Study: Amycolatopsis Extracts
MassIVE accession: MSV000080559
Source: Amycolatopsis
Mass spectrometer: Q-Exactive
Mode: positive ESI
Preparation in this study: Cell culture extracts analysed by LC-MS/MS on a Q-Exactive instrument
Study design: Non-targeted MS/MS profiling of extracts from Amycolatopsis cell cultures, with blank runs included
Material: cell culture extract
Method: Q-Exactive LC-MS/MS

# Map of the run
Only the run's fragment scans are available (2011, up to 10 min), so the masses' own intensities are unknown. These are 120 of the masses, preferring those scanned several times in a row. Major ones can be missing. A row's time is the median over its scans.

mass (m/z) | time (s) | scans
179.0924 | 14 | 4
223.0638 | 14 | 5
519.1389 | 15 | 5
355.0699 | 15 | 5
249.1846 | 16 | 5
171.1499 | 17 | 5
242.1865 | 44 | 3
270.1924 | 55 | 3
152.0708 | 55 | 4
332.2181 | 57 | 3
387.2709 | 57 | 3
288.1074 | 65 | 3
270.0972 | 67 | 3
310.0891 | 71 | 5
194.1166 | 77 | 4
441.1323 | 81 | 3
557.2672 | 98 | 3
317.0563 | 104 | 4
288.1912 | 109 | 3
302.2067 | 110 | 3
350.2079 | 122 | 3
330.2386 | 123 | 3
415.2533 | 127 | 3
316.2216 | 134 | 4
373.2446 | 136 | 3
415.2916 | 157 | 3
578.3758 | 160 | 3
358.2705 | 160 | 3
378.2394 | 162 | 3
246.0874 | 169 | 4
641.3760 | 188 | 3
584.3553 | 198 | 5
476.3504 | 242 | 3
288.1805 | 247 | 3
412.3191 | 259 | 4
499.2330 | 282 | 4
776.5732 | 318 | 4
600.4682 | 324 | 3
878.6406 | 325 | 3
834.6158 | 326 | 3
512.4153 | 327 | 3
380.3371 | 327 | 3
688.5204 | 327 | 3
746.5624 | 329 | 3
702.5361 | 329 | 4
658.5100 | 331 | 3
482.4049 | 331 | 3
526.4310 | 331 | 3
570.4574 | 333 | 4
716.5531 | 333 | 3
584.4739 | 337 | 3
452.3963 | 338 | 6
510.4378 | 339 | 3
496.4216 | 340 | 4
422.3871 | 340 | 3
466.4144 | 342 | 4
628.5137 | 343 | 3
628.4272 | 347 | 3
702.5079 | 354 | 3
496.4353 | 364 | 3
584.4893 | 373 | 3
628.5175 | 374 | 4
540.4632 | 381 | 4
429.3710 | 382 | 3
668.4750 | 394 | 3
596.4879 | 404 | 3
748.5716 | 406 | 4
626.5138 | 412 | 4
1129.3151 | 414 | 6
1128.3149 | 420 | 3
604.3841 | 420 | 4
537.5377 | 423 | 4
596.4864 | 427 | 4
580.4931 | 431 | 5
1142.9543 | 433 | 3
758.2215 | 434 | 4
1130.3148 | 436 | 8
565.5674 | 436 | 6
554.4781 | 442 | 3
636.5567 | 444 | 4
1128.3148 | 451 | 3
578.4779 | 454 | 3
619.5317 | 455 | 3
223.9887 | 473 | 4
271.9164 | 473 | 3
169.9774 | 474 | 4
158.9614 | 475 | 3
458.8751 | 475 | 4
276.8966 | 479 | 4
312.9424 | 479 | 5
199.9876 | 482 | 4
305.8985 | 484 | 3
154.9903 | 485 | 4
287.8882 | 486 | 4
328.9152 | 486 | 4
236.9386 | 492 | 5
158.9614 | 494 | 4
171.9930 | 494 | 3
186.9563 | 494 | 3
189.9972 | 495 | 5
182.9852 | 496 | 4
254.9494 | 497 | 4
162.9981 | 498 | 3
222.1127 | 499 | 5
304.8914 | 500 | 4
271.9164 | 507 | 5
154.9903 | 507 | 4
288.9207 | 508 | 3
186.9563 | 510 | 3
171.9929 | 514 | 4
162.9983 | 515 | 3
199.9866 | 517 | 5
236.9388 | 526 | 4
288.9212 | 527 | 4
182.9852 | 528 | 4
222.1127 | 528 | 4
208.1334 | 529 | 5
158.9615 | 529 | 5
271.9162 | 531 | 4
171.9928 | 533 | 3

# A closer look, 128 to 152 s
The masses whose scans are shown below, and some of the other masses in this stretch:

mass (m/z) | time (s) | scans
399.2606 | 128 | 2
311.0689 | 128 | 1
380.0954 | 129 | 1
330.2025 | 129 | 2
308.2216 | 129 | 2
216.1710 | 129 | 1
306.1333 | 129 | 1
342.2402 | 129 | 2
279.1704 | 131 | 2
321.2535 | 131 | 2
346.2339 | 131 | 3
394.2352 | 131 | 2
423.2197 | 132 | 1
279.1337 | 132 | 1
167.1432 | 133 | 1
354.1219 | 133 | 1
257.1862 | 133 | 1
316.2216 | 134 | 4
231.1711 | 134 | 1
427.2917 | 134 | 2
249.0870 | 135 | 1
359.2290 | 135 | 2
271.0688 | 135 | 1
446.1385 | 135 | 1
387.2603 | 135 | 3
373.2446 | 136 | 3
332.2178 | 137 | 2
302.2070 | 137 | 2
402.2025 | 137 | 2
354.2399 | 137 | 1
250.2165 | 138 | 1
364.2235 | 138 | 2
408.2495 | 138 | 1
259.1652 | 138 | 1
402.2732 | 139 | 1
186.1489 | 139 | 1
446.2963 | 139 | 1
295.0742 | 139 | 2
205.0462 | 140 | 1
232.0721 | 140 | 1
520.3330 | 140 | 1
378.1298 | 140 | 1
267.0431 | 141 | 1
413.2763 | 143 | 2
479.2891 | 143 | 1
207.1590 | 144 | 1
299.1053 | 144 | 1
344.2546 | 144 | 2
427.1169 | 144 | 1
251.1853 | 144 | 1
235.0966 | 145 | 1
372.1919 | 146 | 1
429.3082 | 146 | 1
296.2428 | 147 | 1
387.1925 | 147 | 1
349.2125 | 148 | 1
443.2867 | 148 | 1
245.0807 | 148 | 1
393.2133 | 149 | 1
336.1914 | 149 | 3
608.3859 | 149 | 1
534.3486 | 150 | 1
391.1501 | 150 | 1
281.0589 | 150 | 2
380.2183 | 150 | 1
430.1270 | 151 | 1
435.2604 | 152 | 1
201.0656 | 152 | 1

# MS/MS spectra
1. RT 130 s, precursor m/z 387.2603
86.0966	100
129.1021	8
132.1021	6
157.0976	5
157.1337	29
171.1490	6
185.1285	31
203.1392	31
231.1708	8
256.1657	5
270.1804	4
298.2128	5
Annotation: C18H35N4O5+; most likely C18H34N4O5 as [M+H]+. No structure assigned. Class: Polypeptides.
Peaks:
  m/z 298.2128 C15H28N3O3+
  m/z 256.1657 C12H22N3O3+
  m/z 231.1708 C11H23N2O3+
  m/z 203.1392 C9H19N2O3+
  m/z 185.1285 C9H17N2O2+
  m/z 171.1490 C9H19N2O+
  m/z 157.1337 C8H17N2O+
  m/z 157.0976 C7H13N2O2+
  m/z 132.1021 C6H14NO2+
  m/z 129.1021 C6H13N2O+
  m/z 86.0966 C5H12N+
Candidates for C18H34N4O5 [M+H]+, with the chance of each:
  5% CCC(C)C(N)C(=O)NC(C)C(=O)NC(C)C(=O)NC(C(=O)O)C(C)CC
  4% CC(C)CC(N)C(=O)NC(C)C(=O)NC(C)C(=O)NC(CC(C)C)C(=O)O (in silico)
  4% CC(C)CC(NC(=O)C(C)NC(=O)C(CC(C)C)NC(=O)C(C)N)C(=O)O
  87% other

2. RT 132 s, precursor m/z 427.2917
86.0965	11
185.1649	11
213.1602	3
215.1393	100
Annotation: C21H39N4O5+; most likely C21H38N4O5 as [M+H]+. No structure assigned. Class: Polypeptides.
Peaks:
  m/z 215.1393 C10H19N2O3+
  m/z 185.1649 C10H21N2O+
  m/z 86.0965 C5H12N+

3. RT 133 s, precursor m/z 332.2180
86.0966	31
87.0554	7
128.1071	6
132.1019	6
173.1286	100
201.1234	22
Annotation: C15H30N3O5+; most likely C15H29N3O5 as [M+H]+. No structure assigned. Class: Carboxylic acids and derivatives.
Peaks:
  m/z 201.1234 C9H17N2O3+
  m/z 173.1286 C8H17N2O2+
  m/z 132.1019 C6H14NO2+
  m/z 128.1071 C7H14NO+
  m/z 87.0554 C3H7N2O+
  m/z 86.0966 C5H12N+
Candidates for C15H29N3O5 [M+H]+, with the chance of each:
  16% Ser-Ile-Ile, CCC(C)C(NC(=O)C(NC(=O)C(N)CO)C(C)CC)C(=O)O
  10% Ser-Ile-Leu, CCC(C)C(NC(=O)C(N)CO)C(=O)NC(CC(C)C)C(=O)O
  4% Ser-Leu-Leu, CC(C)CC(NC(=O)C(CC(C)C)NC(=O)C(N)CO)C(=O)O
  4% Ser-Leu-Ile, CCC(C)C(NC(=O)C(CC(C)C)NC(=O)C(N)CO)C(=O)O
  66% other

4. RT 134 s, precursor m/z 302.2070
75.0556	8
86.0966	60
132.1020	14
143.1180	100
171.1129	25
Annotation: C14H28N3O4+; most likely C14H27N3O4 as [M+H]+. No structure assigned.
Peaks:
  m/z 171.1129 C8H15N2O2+
  m/z 143.1180 C7H15N2O+
  m/z 132.1020 C6H14NO2+
  m/z 86.0966 C5H12N+
  m/z 75.0556 C2H7N2O+
Candidates for C14H27N3O4 [M+H]+, with the chance of each:
  17% Gly-Ile-Ile, CCC(C)C(NC(=O)C(NC(=O)CN)C(C)CC)C(=O)O
  5% Gly-Leu-Ile, CCC(C)C(NC(=O)C(CC(C)C)NC(=O)CN)C(=O)O
  4% Gly-Ile-Leu, CCC(C)C(NC(=O)CN)C(=O)NC(CC(C)C)C(=O)O
  74% other

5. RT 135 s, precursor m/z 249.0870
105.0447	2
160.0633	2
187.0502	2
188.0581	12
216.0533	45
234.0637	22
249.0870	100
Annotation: C12H13N2O4+; most likely C12H12N2O4 as [M+H]+. No structure assigned.
Peaks:
  m/z 249.0870 C12H13N2O4+ (precursor)
  m/z 234.0637 C11H10N2O4+•
  m/z 216.0533 C11H8N2O3+•
  m/z 188.0581 C10H8N2O2+•
  m/z 187.0502 C10H7N2O2+

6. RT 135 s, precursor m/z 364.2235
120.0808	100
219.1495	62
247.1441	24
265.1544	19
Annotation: [M+H]+ of C19H29N3O4; a weak lead is Val-Phe-Val, CC(C)C(N)C(=O)NC(Cc1ccccc1)C(=O)NC(C(=O)O)C(C)C or something close to it. Class: Polypeptides.
Peaks:
  m/z 265.1544 C14H21N2O3+
  m/z 247.1441 C14H19N2O2+
  m/z 219.1495 C13H19N2O+
  m/z 120.0808 C8H10N+

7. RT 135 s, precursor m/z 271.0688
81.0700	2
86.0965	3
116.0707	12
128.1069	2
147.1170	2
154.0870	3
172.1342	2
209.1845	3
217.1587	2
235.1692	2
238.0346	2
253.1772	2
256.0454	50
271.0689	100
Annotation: Elutes with scan 5, and together they fit one molecule, C12H12N2O4, as [M+H]+ there and [M+Na]+ here. The ion is then C12H12N2NaO4+.
Peaks:
  m/z 271.0689 C12H12N2NaO4+ (precursor)
  m/z 256.0454 C11H9N2NaO4+•

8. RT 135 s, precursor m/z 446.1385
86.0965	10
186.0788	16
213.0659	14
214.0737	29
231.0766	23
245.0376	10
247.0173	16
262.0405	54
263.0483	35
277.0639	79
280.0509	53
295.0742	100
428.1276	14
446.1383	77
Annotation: The ion is C21H24N3O6S+.
Peaks:
  m/z 446.1383 C21H24N3O6S+ (precursor)
  m/z 428.1276 C21H22N3O5S+
  m/z 295.0742 C13H15N2O4S+
  m/z 277.0639 C13H13N2O3S+
  m/z 262.0405 C12H10N2O3S+•
  m/z 247.0173 C11H7N2O3S+
  m/z 231.0766 C12H11N2O3+
  m/z 213.0659 C12H9N2O2+
  m/z 186.0788 C11H10N2O+•
  m/z 86.0965 C5H12N+

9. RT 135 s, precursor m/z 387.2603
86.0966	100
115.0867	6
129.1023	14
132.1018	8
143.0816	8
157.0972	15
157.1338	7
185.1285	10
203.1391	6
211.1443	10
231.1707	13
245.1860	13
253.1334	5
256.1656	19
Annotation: C18H35N4O5+; most likely C18H34N4O5 as [M+H]+. No structure assigned. Class: Polypeptides.
Peaks:
  m/z 256.1656 C12H22N3O3+
  m/z 245.1860 C12H25N2O3+
  m/z 231.1707 C11H23N2O3+
  m/z 211.1443 C11H19N2O2+
  m/z 203.1391 C9H19N2O3+
  m/z 185.1285 C9H17N2O2+
  m/z 157.1338 C8H17N2O+
  m/z 157.0972 C7H13N2O2+
  m/z 143.0816 C6H11N2O2+
  m/z 132.1018 C6H14NO2+
  m/z 129.1023 C6H13N2O+
  m/z 115.0867 C5H11N2O+
  m/z 86.0966 C5H12N+
Candidates for C18H34N4O5 [M+H]+, with the chance of each:
  5% CCC(C)C(N)C(=O)NC(C)C(=O)NC(C)C(=O)NC(C(=O)O)C(C)CC
  4% CC(C)CC(N)C(=O)NC(C)C(=O)NC(C)C(=O)NC(CC(C)C)C(=O)O (in silico)
  4% CC(C)CC(NC(=O)C(C)NC(=O)C(CC(C)C)NC(=O)C(C)N)C(=O)O
  87% other

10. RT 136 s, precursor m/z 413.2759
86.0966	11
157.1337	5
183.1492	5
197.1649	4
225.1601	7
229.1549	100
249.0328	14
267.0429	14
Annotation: C20H37N4O5+; most likely C20H36N4O5 as [M+H]+. No structure assigned. Class: Polypeptides.
Peaks:
  m/z 229.1549 C11H21N2O3+
  m/z 225.1601 C12H21N2O2+
  m/z 183.1492 C10H19N2O+
  m/z 157.1337 C8H17N2O+
  m/z 86.0966 C5H12N+

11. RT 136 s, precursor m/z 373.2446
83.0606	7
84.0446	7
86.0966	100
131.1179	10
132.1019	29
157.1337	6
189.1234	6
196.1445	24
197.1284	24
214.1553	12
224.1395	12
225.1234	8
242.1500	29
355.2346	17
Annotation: [M+H]+ of C17H32N4O5; a weak lead is Gln-Leu-Ile, CCC(C)C(NC(=O)C(CC(C)C)NC(=O)C(N)CCC(N)=O)C(=O)O or something close to it. Class: Carboxylic acids and derivatives.
Peaks:
  m/z 355.2346 C17H31N4O4+
  m/z 242.1500 C11H20N3O3+
  m/z 225.1234 C11H17N2O3+
  m/z 224.1395 C11H18N3O2+
  m/z 214.1553 C10H20N3O2+
  m/z 197.1284 C10H17N2O2+
  m/z 196.1445 C10H18N3O+
  m/z 189.1234 C8H17N2O3+
  m/z 157.1337 C8H17N2O+
  m/z 132.1019 C6H14NO2+
  m/z 131.1179 C6H15N2O+
  m/z 86.0966 C5H12N+
  m/z 84.0446 C4H6NO+
  m/z 83.0606 C4H7N2+

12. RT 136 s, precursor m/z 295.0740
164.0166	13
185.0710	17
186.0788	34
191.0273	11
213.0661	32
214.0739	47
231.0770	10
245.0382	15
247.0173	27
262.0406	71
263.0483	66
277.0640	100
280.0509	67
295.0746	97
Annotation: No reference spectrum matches. Tentative formulas, best first: C13H15N2O4S+, score 0.52. If right, neutral C13H14N2O4S, [M+H]+. Assuming C13H15N2O4S+: assigned product ions: 277.0640 C13H13N2O3S+, 263.0483 C12H11N2O3S+, 247.0173 C11H7N2O3S+, 245.0382 C12H9N2O2S+, 231.0770 C12H11N2O3+, 213.0661 C12H9N2O2+, 191.0273 C9H7N2OS+, 185.0710 C11H9N2O+, 164.0166 C8H6NOS+. Mass differences fit H2O to 277.0640, CH4O to 263.0483.

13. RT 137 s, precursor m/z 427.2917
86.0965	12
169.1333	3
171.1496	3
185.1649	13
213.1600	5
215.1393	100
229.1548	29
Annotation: C21H39N4O5+; most likely C21H38N4O5 as [M+H]+. No structure assigned. Class: Polypeptides.
Peaks:
  m/z 229.1548 C11H21N2O3+
  m/z 215.1393 C10H19N2O3+
  m/z 213.1600 C11H21N2O2+
  m/z 185.1649 C10H21N2O+
  m/z 86.0965 C5H12N+

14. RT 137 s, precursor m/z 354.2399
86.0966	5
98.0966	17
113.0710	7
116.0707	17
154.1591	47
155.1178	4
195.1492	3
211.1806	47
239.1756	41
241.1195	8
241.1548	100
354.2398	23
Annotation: C18H32N3O4+; most likely C18H31N3O4 as [M+H]+. No structure assigned. Class: Carboxylic acids and derivatives.
Peaks:
  m/z 354.2398 C18H32N3O4+ (precursor)
  m/z 241.1548 C12H21N2O3+
  m/z 241.1195 C11H17N2O4+
  m/z 239.1756 C13H23N2O2+
  m/z 211.1806 C12H23N2O+
  m/z 154.1591 C10H20N+
  m/z 116.0707 C5H10NO2+
  m/z 113.0710 C5H9N2O+
  m/z 98.0966 C6H12N+
  m/z 86.0966 C5H12N+

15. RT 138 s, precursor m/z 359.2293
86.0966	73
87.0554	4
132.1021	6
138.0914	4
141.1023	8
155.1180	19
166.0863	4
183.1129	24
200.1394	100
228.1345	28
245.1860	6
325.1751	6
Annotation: [M+H]+ of C16H30N4O5; a weak lead is Asn-Leu-Ile, CCC(C)C(NC(=O)C(CC(C)C)NC(=O)C(N)CC(N)=O)C(=O)O or something close to it. Class: Polypeptides.
Peaks:
  m/z 245.1860 C12H25N2O3+
  m/z 228.1345 C10H18N3O3+
  m/z 200.1394 C9H18N3O2+
  m/z 183.1129 C9H15N2O2+
  m/z 166.0863 C9H12NO2+
  m/z 155.1180 C8H15N2O+
  m/z 141.1023 C7H13N2O+
  m/z 138.0914 C8H12NO+
  m/z 132.1021 C6H14NO2+
  m/z 87.0554 C3H7N2O+
  m/z 86.0966 C5H12N+

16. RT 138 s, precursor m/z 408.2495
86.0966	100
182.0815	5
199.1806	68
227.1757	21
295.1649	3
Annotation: [M+H]+ of C21H33N3O5; a weak lead is Ile-Ile-Tyr, CCC(C)C(N)C(=O)NC(C(=O)NC(Cc1ccc(O)cc1)C(=O)O)C(C)CC or something close to it. Class: Polypeptides.
Peaks:
  m/z 227.1757 C12H23N2O2+
  m/z 199.1806 C11H23N2O+
  m/z 182.0815 C9H12NO3+
  m/z 86.0966 C5H12N+
Candidates for C21H33N3O5 [M+H]+, with the chance of each:
  14% Ile-Ile-Tyr, CCC(C)C(N)C(=O)NC(C(=O)NC(Cc1ccc(O)cc1)C(=O)O)C(C)CC
  8% Ile-Leu-Tyr, CCC(C)C(N)C(=O)NC(CC(C)C)C(=O)NC(Cc1ccc(O)cc1)C(=O)O
  6% Leu-Leu-Tyr, CC(C)CC(N)C(=O)NC(CC(C)C)C(=O)NC(Cc1ccc(O)cc1)C(=O)O
  6% Leu-Ile-Tyr, CCC(C)C(NC(=O)C(N)CC(C)C)C(=O)NC(Cc1ccc(O)cc1)C(=O)O
  66% other

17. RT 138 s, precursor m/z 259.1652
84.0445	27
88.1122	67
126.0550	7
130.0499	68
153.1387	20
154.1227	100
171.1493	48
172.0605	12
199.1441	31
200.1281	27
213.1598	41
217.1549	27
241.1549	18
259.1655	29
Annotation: C12H23N2O4+; most likely C12H22N2O4 as [M+H]+. No structure assigned. Class: Carboxylic acids and derivatives.
Peaks:
  m/z 259.1655 C12H23N2O4+ (precursor)
  m/z 241.1549 C12H21N2O3+
  m/z 217.1549 C10H21N2O3+
  m/z 213.1598 C11H21N2O2+
  m/z 200.1281 C10H18NO3+
  m/z 199.1441 C10H19N2O2+
  m/z 172.0605 C7H10NO4+
  m/z 171.1493 C9H19N2O+
  m/z 154.1227 C9H16NO+
  m/z 153.1387 C9H17N2+
  m/z 130.0499 C5H8NO3+
  m/z 126.0550 C6H8NO2+
  m/z 88.1122 C5H14N+
  m/z 84.0445 C4H6NO+
Candidates for C12H22N2O4 [M+H]+, with the chance of each:
  9% CCCCCNC(=O)CCC(NC(C)=O)C(=O)O (in silico)
  4% CC(=O)NC(CCC(=O)NCCC(C)C)C(=O)O (in silico)
  87% other

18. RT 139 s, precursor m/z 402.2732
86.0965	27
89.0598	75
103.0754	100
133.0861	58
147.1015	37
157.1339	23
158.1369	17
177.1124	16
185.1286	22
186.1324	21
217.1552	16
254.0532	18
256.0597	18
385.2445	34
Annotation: Tentative composition C21H37N3NaO3+.
Peaks:
  m/z 385.2445 C21H34N2NaO3+
  m/z 217.1552 C10H21N2O3+
  m/z 185.1286 C9H17N2O2+
  m/z 157.1339 C8H17N2O+
  m/z 147.1015 C7H15O3+
  m/z 103.0754 C5H11O2+
  m/z 86.0965 C5H12N+

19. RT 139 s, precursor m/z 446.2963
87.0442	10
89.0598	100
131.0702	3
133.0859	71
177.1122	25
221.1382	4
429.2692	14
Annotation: C19H44NO10+; most likely C19H40O10 as [M+NH4]+. No structure assigned. Class: Organooxygen compounds.
Peaks:
  m/z 429.2692 C19H41O10+
  m/z 221.1382 C10H21O5+
  m/z 177.1122 C8H17O4+
  m/z 133.0859 C6H13O3+
  m/z 89.0598 C4H9O2+
  m/z 87.0442 C4H7O2+
Candidates for C19H40O10 [M+NH4]+, with the chance of each:
  27% CC(O)COCCOCCOCCOCCOCCOCCOCCOCCO
  9% CC(CO)OCCOCCOCCOCCOCCOCCOCCOCCO (in silico)
  7% nonaethylene glycol monomethyl ether, COCCOCCOCCOCCOCCOCCOCCOCCOCCO
  4% OCCCOCCOCCOCCOCCOCCOCCOCCOCCO (in silico)
  53% other

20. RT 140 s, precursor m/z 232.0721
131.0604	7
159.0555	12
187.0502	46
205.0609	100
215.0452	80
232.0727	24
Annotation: The ion is C11H10N3O3+.
Peaks:
  m/z 232.0727 C11H10N3O3+ (precursor)
  m/z 215.0452 C11H7N2O3+
  m/z 205.0609 C10H9N2O3+
  m/z 187.0502 C10H7N2O2+
  m/z 159.0555 C9H7N2O+
  m/z 131.0604 C8H7N2+

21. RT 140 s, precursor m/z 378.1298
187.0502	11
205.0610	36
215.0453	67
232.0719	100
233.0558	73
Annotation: C17H20N3O7+; most likely C17H19N3O7 as [M+H]+. No structure assigned. Class: Pyridines and derivatives.
Peaks:
  m/z 233.0558 C11H9N2O4+
  m/z 232.0719 C11H10N3O3+
  m/z 215.0453 C11H7N2O3+
  m/z 205.0610 C10H9N2O3+
  m/z 187.0502 C10H7N2O2+
Candidates for C17H19N3O7 [M+H]+, with the chance of each:
  12% Cyanogriside F, CC1OC(Oc2cc(C=NO)nc(-c3ccccn3)c2O)C(O)C(O)C1O
  88% other

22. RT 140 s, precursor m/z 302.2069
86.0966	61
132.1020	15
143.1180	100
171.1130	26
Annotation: C14H28N3O4+; most likely C14H27N3O4 as [M+H]+. No structure assigned.
Peaks:
  m/z 171.1130 C8H15N2O2+
  m/z 143.1180 C7H15N2O+
  m/z 132.1020 C6H14NO2+
  m/z 86.0966 C5H12N+
Candidates for C14H27N3O4 [M+H]+, with the chance of each:
  17% Gly-Ile-Ile, CCC(C)C(NC(=O)C(NC(=O)CN)C(C)CC)C(=O)O
  5% Gly-Leu-Ile, CCC(C)C(NC(=O)C(CC(C)C)NC(=O)CN)C(=O)O
  4% Gly-Ile-Leu, CCC(C)C(NC(=O)CN)C(=O)NC(CC(C)C)C(=O)O
  74% other

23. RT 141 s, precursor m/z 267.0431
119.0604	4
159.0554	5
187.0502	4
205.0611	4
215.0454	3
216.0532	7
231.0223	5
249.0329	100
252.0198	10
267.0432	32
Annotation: C11H11N2O4S+; most likely C11H10N2O4S as [M+H]+. No structure assigned.
Peaks:
  m/z 267.0432 C11H11N2O4S+ (precursor)
  m/z 252.0198 C10H8N2O4S+•
  m/z 249.0329 C11H9N2O3S+
  m/z 231.0223 C11H7N2O2S+
  m/z 159.0554 C9H7N2O+
  m/z 119.0604 C7H7N2+
Candidates for C11H10N2O4S [M+H]+, with the chance of each:
  32% macrophilone E, O=C1C2=C(C(=O)c3c(CO)c[nH]c31)[S+]([O-])CCN2
  7% 2-(dimethylamino)-5-isothiocyanatoterephthalic acid, CN(C)c1cc(C(=O)O)c(N=C=S)cc1C(=O)O
  61% other

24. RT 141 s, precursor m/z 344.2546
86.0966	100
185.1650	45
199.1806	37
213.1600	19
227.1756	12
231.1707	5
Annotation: [M+H]+ of C17H33N3O4; a weak lead is Val-Leu-Ile, CCC(C)C(NC(=O)C(CC(C)C)NC(=O)C(N)C(C)C)C(=O)O or something close to it. Class: Polypeptides.
Peaks:
  m/z 231.1707 C11H23N2O3+
  m/z 227.1756 C12H23N2O2+
  m/z 213.1600 C11H21N2O2+
  m/z 199.1806 C11H23N2O+
  m/z 185.1650 C10H21N2O+
  m/z 86.0966 C5H12N+

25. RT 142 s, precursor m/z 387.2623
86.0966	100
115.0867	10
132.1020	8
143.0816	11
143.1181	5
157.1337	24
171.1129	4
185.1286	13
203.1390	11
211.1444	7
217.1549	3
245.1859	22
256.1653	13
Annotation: C18H35N4O5+; most likely C18H34N4O5 as [M+H]+. No structure assigned.
Peaks:
  m/z 256.1653 C12H22N3O3+
  m/z 245.1859 C12H25N2O3+
  m/z 211.1444 C11H19N2O2+
  m/z 203.1390 C9H19N2O3+
  m/z 185.1286 C9H17N2O2+
  m/z 157.1337 C8H17N2O+
  m/z 143.1181 C7H15N2O+
  m/z 143.0816 C6H11N2O2+
  m/z 132.1020 C6H14NO2+
  m/z 115.0867 C5H11N2O+
  m/z 86.0966 C5H12N+

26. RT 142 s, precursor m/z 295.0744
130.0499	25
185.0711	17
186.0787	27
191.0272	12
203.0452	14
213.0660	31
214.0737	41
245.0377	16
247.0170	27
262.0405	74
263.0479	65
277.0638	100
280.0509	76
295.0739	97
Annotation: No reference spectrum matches. Tentative formulas, best first: C13H15N2O4S+, score 0.82. If right, neutral C13H14N2O4S, [M+H]+. Assuming C13H15N2O4S+: peaks explained: 277.0638 C13H13N2O3S+, 263.0479 C12H11N2O3S+, 247.0170 C11H7N2O3S+, 245.0377 C12H9N2O2S+, 213.0660 C12H9N2O2+, 203.0452 C10H7N2O3+, 191.0272 C9H7N2OS+, 185.0711 C11H9N2O+, 130.0499 C5H8NO3+. Mass differences fit H2O to 277.0638, CH4O to 263.0479.

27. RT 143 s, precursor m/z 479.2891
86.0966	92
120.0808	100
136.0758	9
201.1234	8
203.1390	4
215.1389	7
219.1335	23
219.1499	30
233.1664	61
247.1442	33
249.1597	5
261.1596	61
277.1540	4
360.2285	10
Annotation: C24H39N4O6+; most likely C24H38N4O6 as [M+H]+. No structure assigned. Class: Polypeptides.
Peaks:
  m/z 360.2285 C20H30N3O3+
  m/z 277.1540 C15H21N2O3+
  m/z 261.1596 C15H21N2O2+
  m/z 249.1597 C14H21N2O2+
  m/z 247.1442 C14H19N2O2+
  m/z 219.1499 C13H19N2O+
  m/z 219.1335 C9H19N2O4+
  m/z 215.1389 C10H19N2O3+
  m/z 201.1234 C9H17N2O3+
  m/z 136.0758 C8H10NO+
  m/z 120.0808 C8H10N+
  m/z 86.0966 C5H12N+

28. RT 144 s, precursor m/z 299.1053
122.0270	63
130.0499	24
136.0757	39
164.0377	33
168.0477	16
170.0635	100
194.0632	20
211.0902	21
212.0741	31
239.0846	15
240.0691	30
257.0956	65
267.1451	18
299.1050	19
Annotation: Tentative composition C13H19N2O4S+.
Peaks:
  m/z 299.1050 C13H19N2O4S+ (precursor)
  m/z 257.0956 C11H17N2O3S+
  m/z 240.0691 C11H14NO3S+
  m/z 239.0846 C11H15N2O2S+
  m/z 212.0741 C10H14NO2S+
  m/z 211.0902 C10H15N2OS+
  m/z 194.0632 C10H12NOS+
  m/z 170.0635 C8H12NOS+
  m/z 168.0477 C8H10NOS+
  m/z 164.0377 C5H10NO3S+
  m/z 136.0757 C8H10NO+
  m/z 130.0499 C5H8NO3+
  m/z 122.0270 C3H8NO2S+

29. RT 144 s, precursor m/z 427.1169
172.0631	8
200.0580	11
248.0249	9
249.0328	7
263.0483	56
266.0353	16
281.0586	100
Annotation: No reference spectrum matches. Tentative formulas, best first: C18H23N2O8S+, score 0.56. If right, neutral C18H22N2O8S, [M+H]+. Assuming C18H23N2O8S+: fragment formulas: 281.0586 C12H13N2O4S+, 263.0483 C12H11N2O3S+, 249.0328 C11H9N2O3S+. Mass differences fit C6H10O4 to 281.0586.

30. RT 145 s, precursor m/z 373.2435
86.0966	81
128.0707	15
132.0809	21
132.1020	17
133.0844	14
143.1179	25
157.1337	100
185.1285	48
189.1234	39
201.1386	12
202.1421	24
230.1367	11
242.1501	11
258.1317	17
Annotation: C17H33N4O5+; most likely C17H32N4O5 as [M+H]+. No structure assigned. Class: Polypeptides.
Peaks:
  m/z 258.1317 C10H18N4O4+•
  m/z 242.1501 C11H20N3O3+
  m/z 201.1386 C13H17N2+
  m/z 189.1234 C8H17N2O3+
  m/z 185.1285 C9H17N2O2+
  m/z 157.1337 C8H17N2O+
  m/z 143.1179 C7H15N2O+
  m/z 132.1020 C6H14NO2+
  m/z 132.0809 C9H10N+
  m/z 128.0707 C6H10NO2+
  m/z 86.0966 C5H12N+

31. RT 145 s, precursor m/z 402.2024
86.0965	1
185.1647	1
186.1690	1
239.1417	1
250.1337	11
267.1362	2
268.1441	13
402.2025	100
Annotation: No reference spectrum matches. Tentative formulas, best first: C21H28N3O5+, score 0.82. If right, neutral C21H27N3O5, [M+H]+. Assuming C21H28N3O5+: fragments: 268.1441 C16H18N3O+, 250.1337 C16H16N3+, 185.1647 C10H21N2O+, 86.0965 C5H12N+.

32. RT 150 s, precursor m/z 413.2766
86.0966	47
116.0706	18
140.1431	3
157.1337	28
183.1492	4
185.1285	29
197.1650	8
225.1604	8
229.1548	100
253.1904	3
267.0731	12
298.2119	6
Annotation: [M+H]+ of C20H36N4O5; a weak lead is CCC(C)C(N)C(=O)NC(CC(C)C)C(=O)NC(C)C(=O)N1CCCC1C(=O)O or something close to it. Class: Polypeptides.
Peaks:
  m/z 298.2119 C15H28N3O3+
  m/z 229.1548 C11H21N2O3+
  m/z 225.1604 C12H21N2O2+
  m/z 197.1650 C11H21N2O+
  m/z 185.1285 C9H17N2O2+
  m/z 157.1337 C8H17N2O+
  m/z 116.0706 C5H10NO2+
  m/z 86.0966 C5H12N+

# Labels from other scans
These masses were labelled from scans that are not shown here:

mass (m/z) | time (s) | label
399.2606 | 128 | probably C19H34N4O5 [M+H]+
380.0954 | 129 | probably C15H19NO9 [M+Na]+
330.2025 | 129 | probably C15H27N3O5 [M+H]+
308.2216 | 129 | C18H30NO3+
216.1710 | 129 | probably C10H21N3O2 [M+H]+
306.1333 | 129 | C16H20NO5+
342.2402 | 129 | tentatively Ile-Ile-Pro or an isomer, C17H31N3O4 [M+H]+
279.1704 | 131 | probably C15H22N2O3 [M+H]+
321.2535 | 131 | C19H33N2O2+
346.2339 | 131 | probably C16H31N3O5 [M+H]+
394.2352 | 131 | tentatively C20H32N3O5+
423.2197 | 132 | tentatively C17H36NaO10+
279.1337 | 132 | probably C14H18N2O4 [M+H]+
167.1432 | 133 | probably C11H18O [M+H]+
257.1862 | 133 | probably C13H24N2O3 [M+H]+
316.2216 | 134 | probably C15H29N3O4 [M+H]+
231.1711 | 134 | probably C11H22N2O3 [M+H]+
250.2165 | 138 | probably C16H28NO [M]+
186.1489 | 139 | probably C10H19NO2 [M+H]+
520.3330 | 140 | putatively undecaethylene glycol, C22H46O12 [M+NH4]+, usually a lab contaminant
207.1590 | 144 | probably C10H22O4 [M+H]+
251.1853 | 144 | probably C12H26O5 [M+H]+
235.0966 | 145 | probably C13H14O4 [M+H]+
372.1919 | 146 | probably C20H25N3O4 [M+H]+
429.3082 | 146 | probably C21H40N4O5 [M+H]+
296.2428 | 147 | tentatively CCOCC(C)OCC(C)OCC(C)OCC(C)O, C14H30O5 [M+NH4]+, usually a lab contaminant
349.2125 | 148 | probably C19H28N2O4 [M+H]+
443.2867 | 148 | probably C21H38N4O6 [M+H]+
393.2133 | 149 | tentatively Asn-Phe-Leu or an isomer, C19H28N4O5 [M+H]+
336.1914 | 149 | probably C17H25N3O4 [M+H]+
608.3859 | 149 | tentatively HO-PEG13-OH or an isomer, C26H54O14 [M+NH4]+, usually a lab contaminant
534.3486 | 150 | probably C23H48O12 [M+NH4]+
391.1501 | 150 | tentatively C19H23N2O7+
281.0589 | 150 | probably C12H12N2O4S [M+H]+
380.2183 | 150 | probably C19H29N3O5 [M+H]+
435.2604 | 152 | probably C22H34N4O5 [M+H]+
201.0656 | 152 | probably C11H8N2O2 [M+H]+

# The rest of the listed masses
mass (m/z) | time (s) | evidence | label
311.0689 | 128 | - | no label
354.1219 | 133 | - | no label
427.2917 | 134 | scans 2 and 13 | probably C21H38N4O5 [M+H]+
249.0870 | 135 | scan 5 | probably C12H12N2O4 [M+H]+
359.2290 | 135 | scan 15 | tentatively Asn-Leu-Ile or an isomer, C16H30N4O5 [M+H]+
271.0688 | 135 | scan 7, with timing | probably [M+Na]+ of the molecule that gives 249.0870 (C12H12N2O4)
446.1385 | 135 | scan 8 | C21H24N3O6S+
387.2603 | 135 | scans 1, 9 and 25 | probably C18H34N4O5 [M+H]+
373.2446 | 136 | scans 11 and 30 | tentatively Gln-Leu-Ile or an isomer, C17H32N4O5 [M+H]+
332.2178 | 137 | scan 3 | probably C15H29N3O5 [M+H]+
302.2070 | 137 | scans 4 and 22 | probably C14H27N3O4 [M+H]+
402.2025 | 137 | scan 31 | no label
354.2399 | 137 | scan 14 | probably C18H31N3O4 [M+H]+
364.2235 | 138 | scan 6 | tentatively Val-Phe-Val or an isomer, C19H29N3O4 [M+H]+
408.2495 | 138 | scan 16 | tentatively Ile-Ile-Tyr or an isomer, C21H33N3O5 [M+H]+
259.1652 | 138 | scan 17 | probably C12H22N2O4 [M+H]+
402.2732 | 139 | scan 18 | tentatively C21H37N3NaO3+
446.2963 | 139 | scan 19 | probably C19H40O10 [M+NH4]+
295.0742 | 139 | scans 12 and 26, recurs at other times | no label (perhaps background, or a peak's tail)
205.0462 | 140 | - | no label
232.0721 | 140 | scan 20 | C11H10N3O3+
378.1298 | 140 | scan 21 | probably C17H19N3O7 [M+H]+
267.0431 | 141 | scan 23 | probably C11H10N2O4S [M+H]+
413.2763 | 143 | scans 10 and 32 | tentatively CCC(C)C(N)C(=O)NC(CC(C)C)C(=O)NC(C)C(=O)N1CCCC1C(=O)O or an isomer, C20H36N4O5 [M+H]+
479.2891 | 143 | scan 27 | probably C24H38N4O6 [M+H]+
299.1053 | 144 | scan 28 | tentatively C13H19N2O4S+
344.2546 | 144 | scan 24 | tentatively Val-Leu-Ile or an isomer, C17H33N3O4 [M+H]+
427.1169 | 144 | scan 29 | no label
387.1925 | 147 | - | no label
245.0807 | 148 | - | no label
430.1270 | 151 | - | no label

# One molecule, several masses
- At 135 s, 2 masses probably come from one molecule, C12H12N2O4: 249.0870 [M+H]+ and 271.0688 [M+Na]+.